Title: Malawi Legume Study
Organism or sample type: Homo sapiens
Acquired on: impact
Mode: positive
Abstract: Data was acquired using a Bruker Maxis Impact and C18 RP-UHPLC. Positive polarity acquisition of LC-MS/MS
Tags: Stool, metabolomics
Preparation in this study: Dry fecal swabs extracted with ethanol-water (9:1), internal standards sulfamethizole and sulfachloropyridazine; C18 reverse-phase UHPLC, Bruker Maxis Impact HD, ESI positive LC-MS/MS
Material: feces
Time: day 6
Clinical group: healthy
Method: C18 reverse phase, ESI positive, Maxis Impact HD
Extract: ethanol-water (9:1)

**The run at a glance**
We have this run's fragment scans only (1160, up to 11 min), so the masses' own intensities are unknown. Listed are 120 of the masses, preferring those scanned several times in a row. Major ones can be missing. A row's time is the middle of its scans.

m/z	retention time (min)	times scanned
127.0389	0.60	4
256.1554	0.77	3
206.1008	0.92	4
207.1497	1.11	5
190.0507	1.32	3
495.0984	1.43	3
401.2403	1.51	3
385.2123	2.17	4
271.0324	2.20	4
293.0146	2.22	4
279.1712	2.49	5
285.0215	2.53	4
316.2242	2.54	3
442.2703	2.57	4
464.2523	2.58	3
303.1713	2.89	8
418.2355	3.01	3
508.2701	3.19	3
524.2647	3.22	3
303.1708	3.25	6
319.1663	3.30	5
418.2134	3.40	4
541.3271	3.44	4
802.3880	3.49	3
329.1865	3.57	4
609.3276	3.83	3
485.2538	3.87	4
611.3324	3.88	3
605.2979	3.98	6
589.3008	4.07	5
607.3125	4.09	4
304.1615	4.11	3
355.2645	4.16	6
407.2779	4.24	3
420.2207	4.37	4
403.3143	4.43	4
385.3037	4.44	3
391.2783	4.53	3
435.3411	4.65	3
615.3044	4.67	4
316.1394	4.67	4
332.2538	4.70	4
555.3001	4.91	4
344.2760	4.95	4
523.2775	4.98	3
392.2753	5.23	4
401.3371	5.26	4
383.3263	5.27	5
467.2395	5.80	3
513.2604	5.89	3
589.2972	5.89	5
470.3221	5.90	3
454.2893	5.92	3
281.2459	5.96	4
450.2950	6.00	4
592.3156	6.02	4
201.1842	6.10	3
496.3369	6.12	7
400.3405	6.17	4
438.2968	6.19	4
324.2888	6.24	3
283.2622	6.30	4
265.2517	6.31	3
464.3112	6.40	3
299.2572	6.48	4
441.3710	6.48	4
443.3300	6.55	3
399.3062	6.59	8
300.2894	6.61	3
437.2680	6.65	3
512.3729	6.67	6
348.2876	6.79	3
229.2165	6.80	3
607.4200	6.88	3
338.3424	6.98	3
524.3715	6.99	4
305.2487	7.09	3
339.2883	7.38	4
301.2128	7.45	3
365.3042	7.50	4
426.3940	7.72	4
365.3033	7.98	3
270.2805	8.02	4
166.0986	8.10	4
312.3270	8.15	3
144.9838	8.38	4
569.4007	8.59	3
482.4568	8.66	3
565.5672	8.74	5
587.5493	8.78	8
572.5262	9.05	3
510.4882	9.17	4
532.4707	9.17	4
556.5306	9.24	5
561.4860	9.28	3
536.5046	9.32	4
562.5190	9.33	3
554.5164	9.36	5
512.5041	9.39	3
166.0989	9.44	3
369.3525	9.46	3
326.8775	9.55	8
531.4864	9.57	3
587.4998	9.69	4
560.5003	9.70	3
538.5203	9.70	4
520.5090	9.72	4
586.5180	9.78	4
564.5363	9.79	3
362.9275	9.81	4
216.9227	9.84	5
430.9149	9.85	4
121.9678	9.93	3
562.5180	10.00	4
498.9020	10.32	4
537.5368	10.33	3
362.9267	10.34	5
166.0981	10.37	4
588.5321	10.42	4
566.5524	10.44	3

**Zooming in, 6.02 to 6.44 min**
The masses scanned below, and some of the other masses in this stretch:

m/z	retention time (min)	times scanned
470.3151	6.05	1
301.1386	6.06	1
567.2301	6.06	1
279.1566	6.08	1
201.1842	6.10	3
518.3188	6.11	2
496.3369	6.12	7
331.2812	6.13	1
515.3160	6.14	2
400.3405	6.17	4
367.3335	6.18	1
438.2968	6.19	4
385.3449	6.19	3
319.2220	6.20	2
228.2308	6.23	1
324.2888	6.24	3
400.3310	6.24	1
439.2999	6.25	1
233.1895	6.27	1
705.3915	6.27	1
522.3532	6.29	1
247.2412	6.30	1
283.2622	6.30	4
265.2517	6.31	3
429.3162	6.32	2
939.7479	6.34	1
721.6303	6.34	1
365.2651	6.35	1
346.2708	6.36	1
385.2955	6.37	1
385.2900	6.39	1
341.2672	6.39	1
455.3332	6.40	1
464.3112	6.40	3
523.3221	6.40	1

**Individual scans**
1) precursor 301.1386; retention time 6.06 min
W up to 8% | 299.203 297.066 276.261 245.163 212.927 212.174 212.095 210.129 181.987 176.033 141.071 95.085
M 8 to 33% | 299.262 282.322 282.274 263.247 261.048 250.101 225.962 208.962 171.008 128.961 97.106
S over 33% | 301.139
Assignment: Ion formula probably C16H22NaO4+. This scan alone may not settle the call.

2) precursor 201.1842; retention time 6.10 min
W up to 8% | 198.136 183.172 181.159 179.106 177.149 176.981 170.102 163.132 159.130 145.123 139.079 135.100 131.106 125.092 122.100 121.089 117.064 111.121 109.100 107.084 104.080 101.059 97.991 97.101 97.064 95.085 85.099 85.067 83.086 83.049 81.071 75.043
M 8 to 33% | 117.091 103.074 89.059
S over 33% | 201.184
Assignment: Ion C12H25O2+, likely [M+H]+ of C12H24O2; structure open. Estimated probability 0.97.
Peaks: 201.184 C12H25O2+ (precursor); 145.123 C8H17O2+ (C4H8 lost); 131.106 C7H15O2+ (C5H10 lost); 117.091 C6H13O2+ (C6H12 lost); 109.100 C8H13+; 107.084 C8H11+; 103.074 C5H11O2+ (C7H14 lost); 101.059 C5H9O2+; 97.101 C7H13+; 97.064 C6H9O+; 95.085 C7H11+; 83.086 C6H11+; 83.049 C5H7O+; 81.071 C6H9+; 75.043 C3H7O2+

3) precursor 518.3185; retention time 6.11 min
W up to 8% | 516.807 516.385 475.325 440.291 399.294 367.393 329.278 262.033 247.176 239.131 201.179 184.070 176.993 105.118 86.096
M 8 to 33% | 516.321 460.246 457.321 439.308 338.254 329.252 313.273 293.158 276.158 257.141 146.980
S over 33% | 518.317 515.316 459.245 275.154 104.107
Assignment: Neutral losses: C3H9N to 459.245, C6H12O6 to 338.254. By mass alone: 104.107 C5H14NO+, 86.096 C5H12N+. Possible markers: 104.107 (choline).

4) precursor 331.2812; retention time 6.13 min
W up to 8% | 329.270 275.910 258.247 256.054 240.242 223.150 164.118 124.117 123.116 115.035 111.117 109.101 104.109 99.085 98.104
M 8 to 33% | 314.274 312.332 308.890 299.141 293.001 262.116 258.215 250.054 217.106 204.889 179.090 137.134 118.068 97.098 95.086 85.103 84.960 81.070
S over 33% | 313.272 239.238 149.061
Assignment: Neutral losses: H2O to 313.272. By mass alone: 111.117 C8H15+, 109.101 C8H13+, 95.086 C7H11+, 85.103 C6H13+, 81.070 C6H9+.

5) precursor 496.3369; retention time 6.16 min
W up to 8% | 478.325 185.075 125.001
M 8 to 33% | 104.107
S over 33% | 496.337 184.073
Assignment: [M+H]+ of LPC 16:0, C24H50NO7P; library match, given at the level the spectrum supports. The spectrum gives chain length, not branching or attachment site.
Peaks: 496.337 C24H51NO7P+ (precursor); 184.073 C5H15NO4P+; 125.001 C2H6O4P+; 104.107 C5H14NO+

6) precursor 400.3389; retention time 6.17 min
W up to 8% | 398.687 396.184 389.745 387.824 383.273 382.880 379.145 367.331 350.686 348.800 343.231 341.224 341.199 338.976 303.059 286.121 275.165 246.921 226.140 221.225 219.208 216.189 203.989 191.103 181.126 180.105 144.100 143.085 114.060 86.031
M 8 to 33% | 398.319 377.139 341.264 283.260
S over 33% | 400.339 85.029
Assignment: Composition C23H46NO4+; not identified further. This scan alone may not settle the call.

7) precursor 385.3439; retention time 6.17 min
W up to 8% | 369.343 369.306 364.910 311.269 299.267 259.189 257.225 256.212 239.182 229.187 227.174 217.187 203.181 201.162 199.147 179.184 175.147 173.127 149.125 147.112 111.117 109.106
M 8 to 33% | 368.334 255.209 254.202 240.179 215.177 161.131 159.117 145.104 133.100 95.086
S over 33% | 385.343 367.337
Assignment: By mass alone: 159.117 C12H15+, 147.112 C6H15N2O2+, 95.086 C7H11+. Tentative formulas, best first: C27H45O+, score 0.29.

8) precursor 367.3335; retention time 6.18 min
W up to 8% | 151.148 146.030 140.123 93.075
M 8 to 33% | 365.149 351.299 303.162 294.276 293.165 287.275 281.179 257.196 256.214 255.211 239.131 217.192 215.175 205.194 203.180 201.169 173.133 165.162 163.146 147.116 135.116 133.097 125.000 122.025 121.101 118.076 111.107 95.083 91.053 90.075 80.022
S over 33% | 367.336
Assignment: Ion formula probably C27H43+. This scan alone may not settle the call.

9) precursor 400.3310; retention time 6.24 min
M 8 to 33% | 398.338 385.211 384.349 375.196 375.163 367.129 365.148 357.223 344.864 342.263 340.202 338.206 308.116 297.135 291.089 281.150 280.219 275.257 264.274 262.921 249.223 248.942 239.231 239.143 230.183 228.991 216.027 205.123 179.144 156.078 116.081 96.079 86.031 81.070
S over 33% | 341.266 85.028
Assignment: By mass alone: 116.081 C4H10N3O+, 85.028 C4H5O2+, 81.070 C6H9+.

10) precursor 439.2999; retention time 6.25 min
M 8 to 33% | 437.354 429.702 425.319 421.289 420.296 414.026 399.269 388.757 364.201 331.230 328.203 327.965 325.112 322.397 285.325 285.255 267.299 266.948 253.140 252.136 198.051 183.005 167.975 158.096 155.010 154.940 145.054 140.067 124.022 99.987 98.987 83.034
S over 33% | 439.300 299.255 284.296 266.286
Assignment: Neutral losses: H2O to 421.289. By mass alone: 158.096 C11H12N+.

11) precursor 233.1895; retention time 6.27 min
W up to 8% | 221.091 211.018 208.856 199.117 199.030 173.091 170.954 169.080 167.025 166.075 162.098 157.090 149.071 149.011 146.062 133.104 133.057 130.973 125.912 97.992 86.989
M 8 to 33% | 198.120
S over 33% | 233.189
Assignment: Ion formula probably C16H25O+. This scan alone may not settle the call.

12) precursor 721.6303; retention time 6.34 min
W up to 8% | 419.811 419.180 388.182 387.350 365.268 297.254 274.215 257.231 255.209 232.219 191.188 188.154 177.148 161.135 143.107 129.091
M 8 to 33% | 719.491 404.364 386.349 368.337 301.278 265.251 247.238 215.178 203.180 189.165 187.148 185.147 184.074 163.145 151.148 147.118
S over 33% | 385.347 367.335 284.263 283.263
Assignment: Ion formula probably C45H85O6+. This scan alone may not settle the call. Estimated probability 0.81.
Peaks: 385.347 C27H45O+; 367.335 C27H43+; 365.268 C22H37O4+; 283.263 C18H35O2+; 255.209 C19H27+; 203.180 C15H23+; 189.165 C14H21+; 187.148 C14H19+; 177.148 C9H21O3+; 151.148 C11H19+; 147.118 C11H15+; 143.107 C8H15O2+; 129.091 C7H13O2+

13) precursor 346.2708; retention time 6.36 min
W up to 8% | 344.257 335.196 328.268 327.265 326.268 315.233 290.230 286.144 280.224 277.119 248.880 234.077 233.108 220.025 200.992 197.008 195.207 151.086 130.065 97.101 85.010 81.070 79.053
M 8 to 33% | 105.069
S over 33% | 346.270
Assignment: Composition C20H37NNaO2+; not identified further. Another ion of the same compound would help confirm this.

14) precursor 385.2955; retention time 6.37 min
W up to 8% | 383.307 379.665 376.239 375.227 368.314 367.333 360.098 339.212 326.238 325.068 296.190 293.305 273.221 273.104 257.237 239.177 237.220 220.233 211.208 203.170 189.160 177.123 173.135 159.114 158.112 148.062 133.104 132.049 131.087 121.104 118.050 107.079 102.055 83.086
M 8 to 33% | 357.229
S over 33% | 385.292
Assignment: By mass alone: 118.050 C4H8NO3+, 102.055 C4H8NO2+, 83.086 C6H11+.

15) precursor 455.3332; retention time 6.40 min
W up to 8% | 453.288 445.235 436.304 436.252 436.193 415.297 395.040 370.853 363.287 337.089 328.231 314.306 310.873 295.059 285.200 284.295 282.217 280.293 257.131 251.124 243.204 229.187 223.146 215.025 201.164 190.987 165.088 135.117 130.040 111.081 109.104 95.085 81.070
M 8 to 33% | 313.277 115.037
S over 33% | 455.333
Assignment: Ion formula probably C24H48NaO6+. This scan alone may not settle the call.

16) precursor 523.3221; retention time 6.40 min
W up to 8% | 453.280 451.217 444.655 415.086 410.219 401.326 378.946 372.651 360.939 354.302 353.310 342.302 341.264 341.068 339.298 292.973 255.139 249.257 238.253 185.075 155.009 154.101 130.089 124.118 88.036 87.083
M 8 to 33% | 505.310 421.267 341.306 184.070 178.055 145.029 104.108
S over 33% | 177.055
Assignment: Neutral losses: H2O to 505.310. By mass alone: 104.108 C5H14NO+.

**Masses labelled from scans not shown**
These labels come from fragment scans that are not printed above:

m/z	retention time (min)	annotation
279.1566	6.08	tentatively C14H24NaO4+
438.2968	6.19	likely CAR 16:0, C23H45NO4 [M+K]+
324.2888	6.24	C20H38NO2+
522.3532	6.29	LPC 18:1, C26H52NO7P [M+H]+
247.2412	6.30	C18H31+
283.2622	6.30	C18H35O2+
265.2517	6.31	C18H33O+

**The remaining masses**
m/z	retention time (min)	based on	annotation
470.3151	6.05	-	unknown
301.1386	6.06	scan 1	tentatively C16H22NaO4+
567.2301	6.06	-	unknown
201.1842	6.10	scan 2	probably C12H24O2 [M+H]+
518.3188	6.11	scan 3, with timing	probably [M+Na]+ of the molecule that gives 496.3369 (putatively LPC 16:0)
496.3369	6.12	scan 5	putatively LPC 16:0, C24H50NO7P [M+H]+
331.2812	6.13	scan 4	unknown
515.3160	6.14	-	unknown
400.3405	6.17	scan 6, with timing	probably [M+H]+ of the molecule that gives 438.2968 (likely CAR 16:0)
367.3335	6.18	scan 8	tentatively C27H43+
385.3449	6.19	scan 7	unknown
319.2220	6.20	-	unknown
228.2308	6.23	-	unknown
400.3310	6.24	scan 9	unknown
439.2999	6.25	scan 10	unknown
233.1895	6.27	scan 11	tentatively C16H25O+
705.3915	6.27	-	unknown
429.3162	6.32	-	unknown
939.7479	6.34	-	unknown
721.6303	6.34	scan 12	tentatively C45H85O6+
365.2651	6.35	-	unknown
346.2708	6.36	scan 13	probably C20H37NNaO2+
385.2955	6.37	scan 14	unknown
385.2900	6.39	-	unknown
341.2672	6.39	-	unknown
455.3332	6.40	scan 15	tentatively C24H48NaO6+
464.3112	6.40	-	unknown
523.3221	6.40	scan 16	unknown

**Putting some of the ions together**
- At 6.12 min, 2 masses probably come from one molecule, putatively LPC 16:0 (C24H50NO7P): 496.3369 [M+H]+ and 518.3188 [M+Na]+.
- At 6.19 min, 2 masses probably come from one molecule, likely CAR 16:0 (C23H45NO4): 438.2968 [M+K]+ and 400.3405 [M+H]+.